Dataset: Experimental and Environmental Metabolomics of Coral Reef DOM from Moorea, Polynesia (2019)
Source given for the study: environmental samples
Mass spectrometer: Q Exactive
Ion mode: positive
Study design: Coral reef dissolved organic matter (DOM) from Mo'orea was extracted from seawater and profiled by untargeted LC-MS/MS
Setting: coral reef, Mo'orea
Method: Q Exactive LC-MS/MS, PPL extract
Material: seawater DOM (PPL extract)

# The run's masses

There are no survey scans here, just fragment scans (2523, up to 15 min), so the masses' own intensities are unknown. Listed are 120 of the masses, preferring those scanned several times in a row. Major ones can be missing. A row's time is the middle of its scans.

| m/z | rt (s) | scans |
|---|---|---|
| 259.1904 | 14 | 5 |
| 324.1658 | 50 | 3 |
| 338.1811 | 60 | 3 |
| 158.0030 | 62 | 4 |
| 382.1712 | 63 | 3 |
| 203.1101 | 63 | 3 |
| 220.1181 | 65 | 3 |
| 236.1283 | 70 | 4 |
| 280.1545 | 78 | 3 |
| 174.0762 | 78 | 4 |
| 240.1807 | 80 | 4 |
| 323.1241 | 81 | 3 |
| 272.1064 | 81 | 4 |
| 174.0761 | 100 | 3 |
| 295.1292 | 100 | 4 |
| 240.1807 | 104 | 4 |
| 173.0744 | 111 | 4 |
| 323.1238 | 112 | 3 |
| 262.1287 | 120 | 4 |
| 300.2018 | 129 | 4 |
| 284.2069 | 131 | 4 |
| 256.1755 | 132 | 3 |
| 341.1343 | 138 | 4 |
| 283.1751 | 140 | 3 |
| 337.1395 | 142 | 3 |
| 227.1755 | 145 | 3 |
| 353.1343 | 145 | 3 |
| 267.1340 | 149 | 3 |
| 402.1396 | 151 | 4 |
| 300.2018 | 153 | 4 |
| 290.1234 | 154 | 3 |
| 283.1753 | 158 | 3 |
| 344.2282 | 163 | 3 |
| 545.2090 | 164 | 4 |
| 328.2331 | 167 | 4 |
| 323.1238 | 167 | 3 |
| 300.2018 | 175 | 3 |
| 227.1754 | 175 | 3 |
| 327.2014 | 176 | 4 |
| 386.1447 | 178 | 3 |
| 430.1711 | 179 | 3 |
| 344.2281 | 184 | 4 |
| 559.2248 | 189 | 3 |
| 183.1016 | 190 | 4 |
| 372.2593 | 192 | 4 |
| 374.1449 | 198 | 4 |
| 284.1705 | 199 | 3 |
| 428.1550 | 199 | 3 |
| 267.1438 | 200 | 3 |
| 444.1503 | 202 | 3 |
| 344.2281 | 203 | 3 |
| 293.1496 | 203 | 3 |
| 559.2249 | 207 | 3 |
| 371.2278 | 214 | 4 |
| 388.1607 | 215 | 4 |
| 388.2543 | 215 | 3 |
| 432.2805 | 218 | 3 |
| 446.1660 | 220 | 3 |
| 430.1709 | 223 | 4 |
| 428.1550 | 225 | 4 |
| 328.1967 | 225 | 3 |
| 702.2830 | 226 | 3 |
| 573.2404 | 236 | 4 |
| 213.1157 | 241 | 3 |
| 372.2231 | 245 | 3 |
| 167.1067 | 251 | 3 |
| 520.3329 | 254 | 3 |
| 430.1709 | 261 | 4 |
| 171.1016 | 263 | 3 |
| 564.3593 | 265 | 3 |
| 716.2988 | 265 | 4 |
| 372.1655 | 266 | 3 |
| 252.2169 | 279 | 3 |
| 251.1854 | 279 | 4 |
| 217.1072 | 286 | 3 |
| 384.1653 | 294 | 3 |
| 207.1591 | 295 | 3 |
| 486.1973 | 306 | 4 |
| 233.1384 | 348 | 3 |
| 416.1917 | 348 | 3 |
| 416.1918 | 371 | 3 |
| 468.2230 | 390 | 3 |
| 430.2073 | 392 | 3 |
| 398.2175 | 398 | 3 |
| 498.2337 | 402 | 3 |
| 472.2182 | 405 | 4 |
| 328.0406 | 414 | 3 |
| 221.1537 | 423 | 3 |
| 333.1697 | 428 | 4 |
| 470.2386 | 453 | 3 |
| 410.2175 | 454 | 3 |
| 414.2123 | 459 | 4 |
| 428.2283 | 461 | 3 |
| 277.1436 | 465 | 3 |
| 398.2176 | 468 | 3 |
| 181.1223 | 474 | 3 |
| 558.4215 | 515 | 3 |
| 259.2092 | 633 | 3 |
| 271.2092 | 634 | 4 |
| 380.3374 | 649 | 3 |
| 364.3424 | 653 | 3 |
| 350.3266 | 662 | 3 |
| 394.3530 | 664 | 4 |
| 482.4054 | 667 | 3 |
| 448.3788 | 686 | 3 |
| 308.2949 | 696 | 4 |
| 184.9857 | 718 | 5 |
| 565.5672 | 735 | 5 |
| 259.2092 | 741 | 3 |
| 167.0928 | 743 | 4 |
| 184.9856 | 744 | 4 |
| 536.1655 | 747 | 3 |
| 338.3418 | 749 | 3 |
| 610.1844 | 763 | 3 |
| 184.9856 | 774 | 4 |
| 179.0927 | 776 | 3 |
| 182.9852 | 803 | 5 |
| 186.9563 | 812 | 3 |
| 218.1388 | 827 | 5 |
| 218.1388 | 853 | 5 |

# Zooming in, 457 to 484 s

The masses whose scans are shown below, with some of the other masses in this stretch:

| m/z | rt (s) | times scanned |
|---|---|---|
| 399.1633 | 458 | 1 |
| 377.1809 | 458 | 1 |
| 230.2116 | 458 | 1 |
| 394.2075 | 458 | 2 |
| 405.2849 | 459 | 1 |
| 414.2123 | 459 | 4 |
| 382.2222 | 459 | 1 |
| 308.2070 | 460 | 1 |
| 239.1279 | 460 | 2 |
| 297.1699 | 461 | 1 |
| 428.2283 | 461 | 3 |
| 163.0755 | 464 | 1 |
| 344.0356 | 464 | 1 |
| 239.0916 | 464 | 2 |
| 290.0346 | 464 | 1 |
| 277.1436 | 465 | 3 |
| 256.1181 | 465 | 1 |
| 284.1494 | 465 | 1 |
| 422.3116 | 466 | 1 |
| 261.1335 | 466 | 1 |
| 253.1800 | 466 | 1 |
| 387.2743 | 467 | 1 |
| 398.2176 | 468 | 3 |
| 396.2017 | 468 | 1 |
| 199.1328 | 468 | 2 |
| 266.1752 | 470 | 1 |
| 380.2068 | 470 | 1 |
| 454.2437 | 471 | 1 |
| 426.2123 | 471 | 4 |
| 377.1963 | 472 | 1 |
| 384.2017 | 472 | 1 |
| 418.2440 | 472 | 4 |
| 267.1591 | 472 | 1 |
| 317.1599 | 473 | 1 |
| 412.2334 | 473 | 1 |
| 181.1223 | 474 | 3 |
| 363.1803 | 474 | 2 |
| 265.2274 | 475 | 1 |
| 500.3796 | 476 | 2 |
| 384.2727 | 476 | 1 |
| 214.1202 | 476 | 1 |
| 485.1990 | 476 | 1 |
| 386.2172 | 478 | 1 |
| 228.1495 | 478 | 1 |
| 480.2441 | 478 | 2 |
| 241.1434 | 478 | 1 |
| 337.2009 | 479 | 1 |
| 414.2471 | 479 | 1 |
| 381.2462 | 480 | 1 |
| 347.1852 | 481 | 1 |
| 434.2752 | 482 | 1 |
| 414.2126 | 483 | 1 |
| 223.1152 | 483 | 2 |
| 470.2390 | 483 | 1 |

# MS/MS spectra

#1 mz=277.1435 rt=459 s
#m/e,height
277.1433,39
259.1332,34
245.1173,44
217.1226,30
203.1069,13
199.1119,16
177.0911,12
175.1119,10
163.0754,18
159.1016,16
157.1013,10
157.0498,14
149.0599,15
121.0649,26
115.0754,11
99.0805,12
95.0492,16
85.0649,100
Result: Ion formula C16H21O4+; adduct and structure open. Confidence 1.00.
Peak formulas, by exact mass: 277.1433 = C16H21O4+ (precursor) | 259.1332 = C16H19O3+ (loss of H2O) | 245.1173 = C15H17O3+ (loss of CH4O) | 217.1226 = C14H17O2+ (loss of C2H4O2) | 203.1069 = C13H15O2+ (loss of C3H6O2) | 199.1119 = C14H15O+ (loss of C2H6O3) | 177.0911 = C11H13O2+ | 175.1119 = C12H15O+ | 163.0754 = C10H11O2+ | 159.1016 = C8H15O3+ | 157.1013 = C12H13+ | 157.0498 = C7H9O4+ | 149.0599 = C9H9O2+ | 121.0649 = C8H9O+ | 115.0754 = C6H11O2+ | 99.0805 = C6H11O+ | 95.0492 = C6H7O+ | 85.0649 = C5H9O+

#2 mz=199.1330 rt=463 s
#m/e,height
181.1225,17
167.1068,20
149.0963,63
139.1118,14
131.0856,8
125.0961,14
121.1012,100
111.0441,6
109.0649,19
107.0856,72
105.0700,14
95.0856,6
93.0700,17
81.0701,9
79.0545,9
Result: Likely formula C11H18O3 ([M+H]+, ion C11H19O3+). Confidence 0.86.
Peak formulas, by exact mass: 181.1225 = C11H17O2+ (loss of H2O) | 167.1068 = C10H15O2+ (loss of CH4O) | 149.0963 = C10H13O+ | 139.1118 = C9H15O+ (loss of C2H4O2) | 131.0856 = C10H11+ | 125.0961 = C8H13O+ (loss of C3H6O2) | 121.1012 = C9H13+ (loss of C2H6O3) | 111.0441 = C6H7O2+ (loss of C5H12O) | 109.0649 = C7H9O+ (loss of C4H10O2) | 107.0856 = C8H11+ (loss of C3H8O3) | 105.0700 = C8H9+ | 95.0856 = C7H11+ | 93.0700 = C7H9+ | 81.0701 = C6H9+ | 79.0545 = C6H7+

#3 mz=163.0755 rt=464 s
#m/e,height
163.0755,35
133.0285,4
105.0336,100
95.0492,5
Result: Ion formula C10H11O2+; adduct and structure open. May be an in-source fragment. Confidence 1.00.
Peak formulas, by exact mass: 163.0755 = C10H11O2+ (precursor) | 133.0285 = C8H5O2+ (loss of C2H6) | 105.0336 = C7H5O+ (loss of C3H6O) | 95.0492 = C6H7O+ (loss of C4H4O)

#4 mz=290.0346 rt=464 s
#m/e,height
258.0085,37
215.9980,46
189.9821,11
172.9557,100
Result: Likely formula C12H13Cl2NO3 ([M+H]+, ion C12H14Cl2NO3+). Confidence 1.00. Likely class: Benzene and substituted derivatives.
Peak formulas, by exact mass: 258.0085 = C11H10Cl2NO2+ (loss of CH4O) | 215.9980 = C9H8Cl2NO+ (loss of C3H6O2) | 189.9821 = C7H6Cl2NO+ | 172.9557 = C7H3Cl2O+
Chance of each structure for C12H13Cl2NO3 [M+H]+: methyl 3-[(2,4-dichlorobenzoyl)amino]butanoate, COC(=O)CC(C)NC(=O)c1ccc(Cl)cc1Cl (11%) | methyl 3-[(2,6-dichlorobenzoyl)amino]butanoate, COC(=O)CC(C)NC(=O)c1c(Cl)cccc1Cl (9%) | other (80%)

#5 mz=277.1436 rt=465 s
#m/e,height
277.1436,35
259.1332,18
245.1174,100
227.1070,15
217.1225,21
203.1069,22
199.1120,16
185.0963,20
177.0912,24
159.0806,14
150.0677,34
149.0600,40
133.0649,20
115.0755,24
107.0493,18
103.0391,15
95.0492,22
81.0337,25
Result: Ion formula C16H21O4+; adduct and structure open. Confidence 1.00.
Peak formulas, by exact mass: 277.1436 = C16H21O4+ (precursor) | 259.1332 = C16H19O3+ (loss of H2O) | 245.1174 = C15H17O3+ (loss of CH4O) | 227.1070 = C15H15O2+ | 217.1225 = C14H17O2+ (loss of C2H4O2) | 203.1069 = C13H15O2+ (loss of C3H6O2) | 199.1120 = C14H15O+ (loss of C2H6O3) | 185.0963 = C13H13O+ (loss of C3H8O3) | 177.0912 = C11H13O2+ | 159.0806 = C11H11O+ | 150.0677 = C9H10O2+• | 149.0600 = C9H9O2+ | 133.0649 = C9H9O+ | 115.0755 = C6H11O2+ | 107.0493 = C7H7O+ | 103.0391 = C4H7O3+ | 95.0492 = C6H7O+ | 81.0337 = C5H5O+

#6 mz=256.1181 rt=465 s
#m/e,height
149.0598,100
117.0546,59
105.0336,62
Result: Ion formula C12H18NO5+; adduct and structure open. Confidence 1.00. Likely class: Benzene and substituted derivatives.
Peak formulas, by exact mass: 149.0598 = C9H9O2+ | 117.0546 = C5H9O3+ | 105.0336 = C7H5O+

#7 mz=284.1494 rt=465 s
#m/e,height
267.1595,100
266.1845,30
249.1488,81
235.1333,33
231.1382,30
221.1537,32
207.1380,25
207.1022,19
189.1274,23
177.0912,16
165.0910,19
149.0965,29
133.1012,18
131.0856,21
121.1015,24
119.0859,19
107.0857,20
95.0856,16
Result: Tentative composition C14H22NO5+. This ion alone may not settle the call. Confidence 0.66.
Peak formulas, by exact mass: 207.1380 = C13H19O2+ (loss of CH3NO3) | 207.1022 = C12H15O3+ (loss of C2H7NO2) | 189.1274 = C13H17O+ (loss of CH5NO4) | 177.0912 = C11H13O2+ | 165.0910 = C10H13O2+ | 149.0965 = C10H13O+ | 133.1012 = C10H13+ | 131.0856 = C10H11+ | 121.1015 = C9H13+ | 119.0859 = C9H11+ | 107.0857 = C8H11+ | 95.0856 = C7H11+

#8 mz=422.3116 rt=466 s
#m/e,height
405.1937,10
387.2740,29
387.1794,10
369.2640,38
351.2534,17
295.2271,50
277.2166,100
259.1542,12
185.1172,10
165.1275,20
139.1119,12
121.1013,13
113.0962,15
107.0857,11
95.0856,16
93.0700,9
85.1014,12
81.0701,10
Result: A weak lead: MG 18:1;O3, C21H40O7, [M+NH4]+. Confidence 0.50.
Peak formulas, by exact mass: 387.2740 = C21H39O6+ (loss of H2O + NH3) | 369.2640 = C21H37O5+ (loss of 2 H2O + NH3) | 351.2534 = C21H35O4+ | 295.2271 = C18H31O3+ | 277.2166 = C18H29O2+ | 185.1172 = C10H17O3+ | 165.1275 = C11H17O+ | 139.1119 = C9H15O+ | 121.1013 = C9H13+ | 113.0962 = C7H13O+ | 107.0857 = C8H11+ | 95.0856 = C7H11+ | 93.0700 = C7H9+ | 85.1014 = C6H13+ | 81.0701 = C6H9+

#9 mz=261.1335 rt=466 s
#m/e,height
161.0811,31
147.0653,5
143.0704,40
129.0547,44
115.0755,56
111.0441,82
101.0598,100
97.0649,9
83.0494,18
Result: Likely formula C12H20O6 ([M+H]+, ion C12H21O6+). Confidence 0.90.
Peak formulas, by exact mass: 161.0811 = C7H13O4+ | 147.0653 = C6H11O4+ | 143.0704 = C7H11O3+ | 129.0547 = C6H9O3+ | 115.0755 = C6H11O2+ | 111.0441 = C6H7O2+ | 101.0598 = C5H9O2+ | 97.0649 = C6H9O+ | 83.0494 = C5H7O+

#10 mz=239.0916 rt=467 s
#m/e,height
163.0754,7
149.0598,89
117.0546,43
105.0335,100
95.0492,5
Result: Likely formula C12H14O5 ([M+H]+, ion C12H15O5+). Confidence 0.99. Likely class: Benzene and substituted derivatives.
Peak formulas, by exact mass: 163.0754 = C10H11O2+ (loss of C2H4O3) | 149.0598 = C9H9O2+ (loss of C3H6O3) | 117.0546 = C5H9O3+ | 105.0335 = C7H5O+ | 95.0492 = C6H7O+

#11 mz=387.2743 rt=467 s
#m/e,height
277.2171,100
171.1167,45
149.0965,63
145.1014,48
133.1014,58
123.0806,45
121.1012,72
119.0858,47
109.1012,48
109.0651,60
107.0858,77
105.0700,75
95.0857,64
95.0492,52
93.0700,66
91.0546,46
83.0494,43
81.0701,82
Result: Elutes with scan 8, and the two masses fit one molecule, C21H40O7, as [M+NH4]+ there and [M+H-H2O]+ here. So this ion is probably C21H39O6+.
Peak formulas, by exact mass: 277.2171 = C18H29O2+ | 171.1167 = C13H15+ | 149.0965 = C10H13O+ | 145.1014 = C11H13+ | 133.1014 = C10H13+ | 123.0806 = C8H11O+ | 121.1012 = C9H13+ | 119.0858 = C9H11+ | 109.1012 = C8H13+ | 109.0651 = C7H9O+ | 107.0858 = C8H11+ | 105.0700 = C8H9+ | 95.0857 = C7H11+ | 95.0492 = C6H7O+ | 93.0700 = C7H9+ | 91.0546 = C7H7+ | 83.0494 = C5H7O+ | 81.0701 = C6H9+

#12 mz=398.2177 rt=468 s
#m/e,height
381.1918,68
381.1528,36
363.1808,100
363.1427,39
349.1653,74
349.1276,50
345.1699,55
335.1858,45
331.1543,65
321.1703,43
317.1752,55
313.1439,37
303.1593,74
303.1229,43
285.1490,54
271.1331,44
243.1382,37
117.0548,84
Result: Likely formula C20H28O7 ([M+NH4]+, ion C20H32NO7+). Confidence 0.96.
Peak formulas, by exact mass: 381.1918 = C20H29O7+ (loss of NH3) | 363.1808 = C20H27O6+ (loss of H2O + NH3) | 349.1653 = C19H25O6+ | 345.1699 = C20H25O5+ (loss of 2 H2O + NH3) | 335.1858 = C19H27O5+ (loss of CH5NO2) | 331.1543 = C19H23O5+ | 321.1703 = C18H25O5+ (loss of C2H7NO2) | 317.1752 = C19H25O4+ | 313.1439 = C19H21O4+ | 303.1593 = C18H23O4+ | 303.1229 = C17H19O5+ | 285.1490 = C18H21O3+ | 271.1331 = C17H19O3+ | 117.0548 = C5H9O3+

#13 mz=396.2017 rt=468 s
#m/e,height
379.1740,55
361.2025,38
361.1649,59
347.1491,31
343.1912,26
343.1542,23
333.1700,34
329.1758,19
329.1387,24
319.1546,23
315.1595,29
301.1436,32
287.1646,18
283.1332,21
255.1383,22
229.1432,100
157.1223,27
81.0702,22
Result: Likely formula C20H26O7 ([M+NH4]+, ion C20H30NO7+). Confidence 0.97.
Peak formulas, by exact mass: 361.1649 = C20H25O6+ (loss of H2O + NH3) | 347.1491 = C19H23O6+ | 343.1542 = C20H23O5+ (loss of 2 H2O + NH3) | 333.1700 = C19H25O5+ (loss of CH5NO2) | 329.1387 = C19H21O5+ | 319.1546 = C18H23O5+ (loss of C2H7NO2) | 315.1595 = C19H23O4+ | 301.1436 = C18H21O4+ | 287.1646 = C18H23O3+ | 283.1332 = C18H19O3+ | 255.1383 = C17H19O2+ | 229.1432 = C12H21O4+ | 157.1223 = C9H17O2+ | 81.0702 = C6H9+
Chance of each structure for C20H26O7 [M+NH4]+: COC(=O)CC1OC(=O)C=C2C3(C)CCCC(C)(C(C)=O)C3C(O)C3OC213 (10%) | other (90%)

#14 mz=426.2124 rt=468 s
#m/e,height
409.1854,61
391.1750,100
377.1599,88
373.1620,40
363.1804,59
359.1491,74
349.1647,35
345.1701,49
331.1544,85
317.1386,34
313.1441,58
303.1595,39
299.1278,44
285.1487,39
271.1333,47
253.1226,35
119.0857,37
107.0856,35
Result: Likely formula C21H28O8 ([M+NH4]+, ion C21H32NO8+). Confidence 0.97.
Peak formulas, by exact mass: 409.1854 = C21H29O8+ (loss of NH3) | 391.1750 = C21H27O7+ (loss of H2O + NH3) | 377.1599 = C20H25O7+ | 363.1804 = C20H27O6+ (loss of CH5NO2) | 359.1491 = C20H23O6+ | 349.1647 = C19H25O6+ (loss of C2H7NO2) | 345.1701 = C20H25O5+ | 331.1544 = C19H23O5+ | 317.1386 = C18H21O5+ | 313.1441 = C19H21O4+ | 303.1595 = C18H23O4+ | 299.1278 = C18H19O4+ | 285.1487 = C18H21O3+ | 119.0857 = C9H11+ | 107.0856 = C8H11+

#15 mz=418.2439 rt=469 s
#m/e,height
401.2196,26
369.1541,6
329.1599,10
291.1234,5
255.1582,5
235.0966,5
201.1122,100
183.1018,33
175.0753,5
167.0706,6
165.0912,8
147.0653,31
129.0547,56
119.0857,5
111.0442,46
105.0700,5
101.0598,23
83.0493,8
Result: Ion formula C20H36NO8+; adduct and structure open. Confidence 1.00.
Peak formulas, by exact mass: 329.1599 = C16H25O7+ (loss of C4H11NO) | 201.1122 = C10H17O4+ | 183.1018 = C10H15O3+ | 175.0753 = C11H11O2+ | 167.0706 = C9H11O3+ | 165.0912 = C10H13O2+ | 147.0653 = C6H11O4+ | 129.0547 = C6H9O3+ | 119.0857 = C9H11+ | 111.0442 = C6H7O2+ | 105.0700 = C8H9+ | 101.0598 = C5H9O2+ | 83.0493 = C5H7O+

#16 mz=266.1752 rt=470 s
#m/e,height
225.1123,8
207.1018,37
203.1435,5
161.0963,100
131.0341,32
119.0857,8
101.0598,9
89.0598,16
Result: Likely formula C15H20O3 ([M+NH4]+, ion C15H24NO3+). Confidence 0.90.
Peak formulas, by exact mass: 207.1018 = C12H15O3+ (loss of C3H9N) | 203.1435 = C14H19O+ (loss of CH5NO2) | 161.0963 = C11H13O+ | 119.0857 = C9H11+ | 101.0598 = C5H9O2+

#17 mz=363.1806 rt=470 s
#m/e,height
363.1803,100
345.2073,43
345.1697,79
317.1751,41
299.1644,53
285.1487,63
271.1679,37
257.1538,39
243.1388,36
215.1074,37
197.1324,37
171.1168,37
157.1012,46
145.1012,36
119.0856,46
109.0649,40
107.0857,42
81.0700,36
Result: Ion formula C20H27O6+; adduct and structure open. Confidence 1.00.
Peak formulas, by exact mass: 363.1803 = C20H27O6+ (precursor) | 345.1697 = C20H25O5+ (loss of H2O) | 317.1751 = C19H25O4+ (loss of CH2O2) | 299.1644 = C19H23O3+ (loss of CH2O2 + H2O) | 285.1487 = C18H21O3+ (loss of C2H6O3) | 257.1538 = C17H21O2+ | 243.1388 = C16H19O2+ | 215.1074 = C14H15O2+ | 197.1324 = C15H17+ | 171.1168 = C13H15+ | 157.1012 = C12H13+ | 145.1012 = C11H13+ | 119.0856 = C9H11+ | 109.0649 = C7H9O+ | 107.0857 = C8H11+ | 81.0700 = C6H9+

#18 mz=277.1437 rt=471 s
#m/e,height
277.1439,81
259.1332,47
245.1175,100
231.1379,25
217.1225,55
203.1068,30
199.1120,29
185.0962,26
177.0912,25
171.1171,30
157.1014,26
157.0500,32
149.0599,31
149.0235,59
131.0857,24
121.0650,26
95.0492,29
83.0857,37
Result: Ion formula C16H21O4+; adduct and structure open. Confidence 1.00.
Peak formulas, by exact mass: 277.1439 = C16H21O4+ (precursor) | 259.1332 = C16H19O3+ (loss of H2O) | 245.1175 = C15H17O3+ (loss of CH4O) | 231.1379 = C15H19O2+ (loss of CH2O2) | 217.1225 = C14H17O2+ (loss of C2H4O2) | 203.1068 = C13H15O2+ (loss of C3H6O2) | 199.1120 = C14H15O+ (loss of C2H6O3) | 185.0962 = C13H13O+ (loss of C3H8O3) | 177.0912 = C11H13O2+ | 171.1171 = C13H15+ | 157.1014 = C12H13+ | 157.0500 = C7H9O4+ | 149.0599 = C9H9O2+ | 149.0235 = C8H5O3+ | 131.0857 = C10H11+ | 121.0650 = C8H9O+ | 95.0492 = C6H7O+ | 83.0857 = C6H11+

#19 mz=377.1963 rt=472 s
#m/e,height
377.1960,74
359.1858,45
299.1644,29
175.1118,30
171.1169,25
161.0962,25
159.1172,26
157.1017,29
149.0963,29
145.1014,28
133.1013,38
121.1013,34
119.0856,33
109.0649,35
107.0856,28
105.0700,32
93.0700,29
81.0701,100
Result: Ion formula C21H29O6+; adduct and structure open. May be an in-source fragment. Confidence 1.00.
Peak formulas, by exact mass: 377.1960 = C21H29O6+ (precursor) | 359.1858 = C21H27O5+ (loss of H2O) | 299.1644 = C19H23O3+ (loss of C2H6O3) | 175.1118 = C12H15O+ | 171.1169 = C13H15+ | 161.0962 = C11H13O+ | 159.1172 = C12H15+ | 157.1017 = C12H13+ | 149.0963 = C10H13O+ | 145.1014 = C11H13+ | 133.1013 = C10H13+ | 121.1013 = C9H13+ | 119.0856 = C9H11+ | 109.0649 = C7H9O+ | 107.0856 = C8H11+ | 105.0700 = C8H9+ | 93.0700 = C7H9+ | 81.0701 = C6H9+

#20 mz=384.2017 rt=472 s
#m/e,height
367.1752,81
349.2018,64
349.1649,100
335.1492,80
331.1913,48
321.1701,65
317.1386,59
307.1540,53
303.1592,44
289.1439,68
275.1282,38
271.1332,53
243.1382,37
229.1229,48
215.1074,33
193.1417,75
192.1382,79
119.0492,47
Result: Ion formula C19H30NO7+; adduct and structure open. Confidence 1.00.
Peak formulas, by exact mass: 367.1752 = C19H27O7+ (loss of NH3) | 349.1649 = C19H25O6+ (loss of H2O + NH3) | 335.1492 = C18H23O6+ | 321.1701 = C18H25O5+ (loss of CH5NO2) | 317.1386 = C18H21O5+ | 307.1540 = C17H23O5+ (loss of C2H7NO2) | 303.1592 = C18H23O4+ | 289.1439 = C17H21O4+ | 275.1282 = C16H19O4+ | 271.1332 = C17H19O3+ | 243.1382 = C16H19O2+ | 192.1382 = C12H18NO+ | 119.0492 = C8H7O+

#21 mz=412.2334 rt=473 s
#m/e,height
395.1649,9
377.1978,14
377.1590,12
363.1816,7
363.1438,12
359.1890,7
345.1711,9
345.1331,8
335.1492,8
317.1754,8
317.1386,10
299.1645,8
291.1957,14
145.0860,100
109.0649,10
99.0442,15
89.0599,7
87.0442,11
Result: Likely formula C21H30O7 ([M+NH4]+, ion C21H34NO7+). Confidence 0.94.
Peak formulas, by exact mass: 363.1816 = C20H27O6+ | 345.1711 = C20H25O5+ | 335.1492 = C18H23O6+ | 317.1754 = C19H25O4+ | 317.1386 = C18H21O5+ | 299.1645 = C19H23O3+ | 291.1957 = C18H27O3+ | 145.0860 = C7H13O3+ | 109.0649 = C7H9O+ | 99.0442 = C5H7O2+ | 89.0599 = C4H9O2+ | 87.0442 = C4H7O2+

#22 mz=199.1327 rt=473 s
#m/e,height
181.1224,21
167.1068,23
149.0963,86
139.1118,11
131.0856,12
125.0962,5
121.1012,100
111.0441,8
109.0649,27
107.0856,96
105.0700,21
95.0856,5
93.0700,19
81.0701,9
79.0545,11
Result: Likely formula C11H18O3 ([M+H]+, ion C11H19O3+). Confidence 0.86.
Peak formulas, by exact mass: 181.1224 = C11H17O2+ (loss of H2O) | 167.1068 = C10H15O2+ (loss of CH4O) | 149.0963 = C10H13O+ | 139.1118 = C9H15O+ (loss of C2H4O2) | 131.0856 = C10H11+ | 125.0962 = C8H13O+ (loss of C3H6O2) | 121.1012 = C9H13+ (loss of C2H6O3) | 111.0441 = C6H7O2+ (loss of C5H12O) | 109.0649 = C7H9O+ (loss of C4H10O2) | 107.0856 = C8H11+ (loss of C3H8O3) | 105.0700 = C8H9+ | 95.0856 = C7H11+ | 93.0700 = C7H9+ | 81.0701 = C6H9+ | 79.0545 = C6H7+

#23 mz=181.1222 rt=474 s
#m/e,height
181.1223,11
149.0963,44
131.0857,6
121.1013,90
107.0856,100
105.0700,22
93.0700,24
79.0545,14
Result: Ion formula C11H17O2+; adduct and structure open. Confidence 1.00.
Peak formulas, by exact mass: 181.1223 = C11H17O2+ (precursor) | 149.0963 = C10H13O+ (loss of CH4O) | 131.0857 = C10H11+ | 121.1013 = C9H13+ (loss of C2H4O2) | 107.0856 = C8H11+ (loss of C3H6O2) | 105.0700 = C8H9+ (loss of C3H8O2) | 93.0700 = C7H9+ (loss of C4H8O2) | 79.0545 = C6H7+

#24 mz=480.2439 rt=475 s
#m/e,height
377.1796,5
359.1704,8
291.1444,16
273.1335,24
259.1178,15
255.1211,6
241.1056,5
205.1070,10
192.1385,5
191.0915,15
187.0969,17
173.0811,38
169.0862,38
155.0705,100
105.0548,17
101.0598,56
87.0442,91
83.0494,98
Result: Likely formula C21H34O11 ([M+NH4]+, ion C21H38NO11+). Confidence 1.00. Likely class: Carboxylic acids and derivatives.
Peak formulas, by exact mass: 359.1704 = C17H27O8+ | 291.1444 = C13H23O7+ | 273.1335 = C13H21O6+ | 259.1178 = C12H19O6+ | 205.1070 = C9H17O5+ | 192.1385 = C12H18NO+ | 191.0915 = C8H15O5+ | 187.0969 = C9H15O4+ | 173.0811 = C8H13O4+ | 169.0862 = C9H13O3+ | 155.0705 = C8H11O3+ | 105.0548 = C4H9O3+ | 101.0598 = C5H9O2+ | 87.0442 = C4H7O2+ | 83.0494 = C5H7O+

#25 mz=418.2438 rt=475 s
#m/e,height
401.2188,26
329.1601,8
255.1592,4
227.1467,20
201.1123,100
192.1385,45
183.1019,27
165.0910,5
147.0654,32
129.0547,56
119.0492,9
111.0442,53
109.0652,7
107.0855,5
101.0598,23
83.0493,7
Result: Ion formula C20H36NO8+; adduct and structure open. Confidence 1.00.
Peak formulas, by exact mass: 329.1601 = C16H25O7+ (loss of C4H11NO) | 255.1592 = C14H23O4+ | 201.1123 = C10H17O4+ | 192.1385 = C12H18NO+ | 183.1019 = C10H15O3+ | 165.0910 = C10H13O2+ | 147.0654 = C6H11O4+ | 129.0547 = C6H9O3+ | 119.0492 = C8H7O+ | 111.0442 = C6H7O2+ | 109.0652 = C7H9O+ | 107.0855 = C8H11+ | 101.0598 = C5H9O2+ | 83.0493 = C5H7O+

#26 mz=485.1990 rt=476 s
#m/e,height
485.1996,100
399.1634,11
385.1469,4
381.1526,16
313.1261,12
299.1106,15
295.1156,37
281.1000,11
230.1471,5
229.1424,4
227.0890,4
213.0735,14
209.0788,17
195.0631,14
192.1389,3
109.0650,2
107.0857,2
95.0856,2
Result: Comes out with scan 24, and together they fit one molecule, C21H34O11, as [M+NH4]+ there and [M+Na]+ here. So this ion is probably C21H34NaO11+.
Peak formulas, by exact mass: 485.1996 = C21H34NaO11+ (precursor) | 399.1634 = C17H28NaO9+ (loss of C4H6O2) | 385.1469 = C16H26NaO9+ | 381.1526 = C17H26NaO8+ | 313.1261 = C13H22NaO7+ | 299.1106 = C12H20NaO7+ | 295.1156 = C13H20NaO6+ | 281.1000 = C12H18NaO6+ | 227.0890 = C9H16NaO5+ | 213.0735 = C8H14NaO5+ | 209.0788 = C9H14NaO4+ | 195.0631 = C8H12NaO4+ | 109.0650 = C7H9O+ | 107.0857 = C8H11+ | 95.0856 = C7H11+
Chance of each structure for C21H34O11 [M+Na]+: COC(=O)CC(C)OC(=O)CC(C)OC(=O)CC(C)OC(=O)CC(C)OC(=O)CC(C)O (in silico) (23%) | other (77%)

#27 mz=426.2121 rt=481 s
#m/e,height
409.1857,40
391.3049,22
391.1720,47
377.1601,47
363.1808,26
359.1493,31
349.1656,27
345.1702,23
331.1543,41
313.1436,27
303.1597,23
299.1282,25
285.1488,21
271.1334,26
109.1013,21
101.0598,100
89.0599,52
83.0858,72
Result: Likely formula C21H28O8 ([M+NH4]+, ion C21H32NO8+). Confidence 0.92.
Peak formulas, by exact mass: 409.1857 = C21H29O8+ (loss of NH3) | 377.1601 = C20H25O7+ | 363.1808 = C20H27O6+ (loss of CH5NO2) | 359.1493 = C20H23O6+ | 349.1656 = C19H25O6+ (loss of C2H7NO2) | 345.1702 = C20H25O5+ | 331.1543 = C19H23O5+ | 313.1436 = C19H21O4+ | 303.1597 = C18H23O4+ | 299.1282 = C18H19O4+ | 285.1488 = C18H21O3+ | 109.1013 = C8H13+ | 101.0598 = C5H9O2+ | 89.0599 = C4H9O2+ | 83.0858 = C6H11+

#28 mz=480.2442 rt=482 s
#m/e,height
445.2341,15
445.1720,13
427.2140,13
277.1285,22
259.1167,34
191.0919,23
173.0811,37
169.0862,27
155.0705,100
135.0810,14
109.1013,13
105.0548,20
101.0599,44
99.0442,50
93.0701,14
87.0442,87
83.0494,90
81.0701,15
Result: Likely formula C21H34O11 ([M+NH4]+, ion C21H38NO11+). Confidence 0.98.
Peak formulas, by exact mass: 277.1285 = C12H21O7+ | 191.0919 = C8H15O5+ | 173.0811 = C8H13O4+ | 169.0862 = C9H13O3+ | 155.0705 = C8H11O3+ | 135.0810 = C9H11O+ | 109.1013 = C8H13+ | 105.0548 = C4H9O3+ | 101.0599 = C5H9O2+ | 99.0442 = C5H7O2+ | 93.0701 = C7H9+ | 87.0442 = C4H7O2+ | 83.0494 = C5H7O+ | 81.0701 = C6H9+

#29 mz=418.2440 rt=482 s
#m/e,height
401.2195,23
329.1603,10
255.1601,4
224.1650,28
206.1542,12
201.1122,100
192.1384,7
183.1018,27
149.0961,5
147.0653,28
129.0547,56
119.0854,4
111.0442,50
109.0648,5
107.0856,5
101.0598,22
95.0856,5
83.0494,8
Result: Ion formula C20H36NO8+; adduct and structure open. Confidence 1.00.
Peak formulas, by exact mass: 329.1603 = C16H25O7+ (loss of C4H11NO) | 255.1601 = C14H23O4+ | 224.1650 = C13H22NO2+ | 206.1542 = C13H20NO+ | 201.1122 = C10H17O4+ | 192.1384 = C12H18NO+ | 183.1018 = C10H15O3+ | 149.0961 = C10H13O+ | 147.0653 = C6H11O4+ | 129.0547 = C6H9O3+ | 119.0854 = C9H11+ | 111.0442 = C6H7O2+ | 109.0648 = C7H9O+ | 107.0856 = C8H11+ | 101.0598 = C5H9O2+ | 95.0856 = C7H11+ | 83.0494 = C5H7O+

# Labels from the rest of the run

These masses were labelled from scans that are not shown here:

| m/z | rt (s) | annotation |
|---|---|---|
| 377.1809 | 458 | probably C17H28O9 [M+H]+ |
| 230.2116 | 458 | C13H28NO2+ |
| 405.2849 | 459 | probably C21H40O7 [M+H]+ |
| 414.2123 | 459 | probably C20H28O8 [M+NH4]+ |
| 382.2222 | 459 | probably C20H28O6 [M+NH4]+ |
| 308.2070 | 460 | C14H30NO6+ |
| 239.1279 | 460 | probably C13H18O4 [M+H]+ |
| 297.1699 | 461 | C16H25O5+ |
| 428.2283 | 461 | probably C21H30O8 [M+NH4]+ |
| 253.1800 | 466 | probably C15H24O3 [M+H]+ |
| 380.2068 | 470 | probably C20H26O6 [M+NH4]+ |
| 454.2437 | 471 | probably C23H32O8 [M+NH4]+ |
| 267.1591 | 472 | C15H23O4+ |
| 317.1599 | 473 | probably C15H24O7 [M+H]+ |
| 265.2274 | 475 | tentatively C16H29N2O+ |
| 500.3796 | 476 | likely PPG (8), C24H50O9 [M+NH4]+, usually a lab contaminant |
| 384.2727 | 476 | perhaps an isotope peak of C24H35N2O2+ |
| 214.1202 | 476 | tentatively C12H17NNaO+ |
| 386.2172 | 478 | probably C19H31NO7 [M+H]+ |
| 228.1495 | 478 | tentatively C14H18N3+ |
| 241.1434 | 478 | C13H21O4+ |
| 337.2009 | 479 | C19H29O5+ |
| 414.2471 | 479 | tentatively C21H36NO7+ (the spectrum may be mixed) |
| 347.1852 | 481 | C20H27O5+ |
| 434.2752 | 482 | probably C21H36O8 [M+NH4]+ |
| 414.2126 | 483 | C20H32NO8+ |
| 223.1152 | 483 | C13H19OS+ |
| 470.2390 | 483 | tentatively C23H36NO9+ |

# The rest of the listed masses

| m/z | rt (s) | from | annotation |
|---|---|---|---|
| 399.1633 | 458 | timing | probably [M+Na]+ of the molecule that gives 377.1809 (C17H28O9) |
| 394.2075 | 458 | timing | probably [M+NH4]+ of the molecule that gives 377.1809 (C17H28O9) |
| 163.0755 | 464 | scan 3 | C10H11O2+ |
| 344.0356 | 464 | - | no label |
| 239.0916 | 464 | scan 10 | probably C12H14O5 [M+H]+ |
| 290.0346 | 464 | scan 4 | probably C12H13Cl2NO3 [M+H]+ |
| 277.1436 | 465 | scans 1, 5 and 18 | C16H21O4+ |
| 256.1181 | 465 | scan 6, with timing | probably [M+NH4]+ of the molecule that gives 239.0916 (C12H14O5) |
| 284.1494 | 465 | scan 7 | tentatively C14H22NO5+ |
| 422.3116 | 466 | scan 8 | tentatively MG 18:1;O3, C21H40O7 [M+NH4]+ |
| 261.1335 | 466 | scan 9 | probably C12H20O6 [M+H]+ |
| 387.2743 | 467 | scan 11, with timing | probably [M+H-H2O]+ of the molecule that gives 422.3116 (tentatively MG 18:1;O3) |
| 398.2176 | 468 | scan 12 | probably C20H28O7 [M+NH4]+ |
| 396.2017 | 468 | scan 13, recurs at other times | probably C20H26O7 [M+NH4]+ (perhaps background, or a peak's tail) |
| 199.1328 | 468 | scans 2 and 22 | probably C11H18O3 [M+H]+ |
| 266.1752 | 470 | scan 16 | probably C15H20O3 [M+NH4]+ |
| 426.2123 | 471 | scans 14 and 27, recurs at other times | probably C21H28O8 [M+NH4]+ (perhaps background, or a peak's tail) |
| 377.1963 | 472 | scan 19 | C21H29O6+ |
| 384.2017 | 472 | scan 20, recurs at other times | C19H30NO7+ (perhaps background, or a peak's tail) |
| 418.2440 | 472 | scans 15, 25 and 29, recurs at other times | C20H36NO8+ (perhaps background, or a peak's tail) |
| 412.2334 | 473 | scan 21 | probably C21H30O7 [M+NH4]+ |
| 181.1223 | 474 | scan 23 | C11H17O2+ |
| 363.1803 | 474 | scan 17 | C20H27O6+ |
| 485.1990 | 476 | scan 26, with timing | probably [M+Na]+ of the molecule that gives 480.2441 (C21H34O11) |
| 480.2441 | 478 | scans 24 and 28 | probably C21H34O11 [M+NH4]+ |
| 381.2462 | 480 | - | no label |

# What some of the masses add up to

- At 458 s, 3 masses probably come from one molecule, C17H28O9: 377.1809 [M+H]+, 399.1633 [M+Na]+ and 394.2075 [M+NH4]+.
- At 464 s, 2 masses probably come from one molecule, C12H14O5: 239.0916 [M+H]+ and 256.1181 [M+NH4]+.
- At 466 s, 2 masses probably come from one molecule, tentatively MG 18:1;O3 (C21H40O7): 422.3116 [M+NH4]+ and 387.2743 [M+H-H2O]+.
- At 478 s, 2 masses probably come from one molecule, C21H34O11: 480.2441 [M+NH4]+ and 485.1990 [M+Na]+.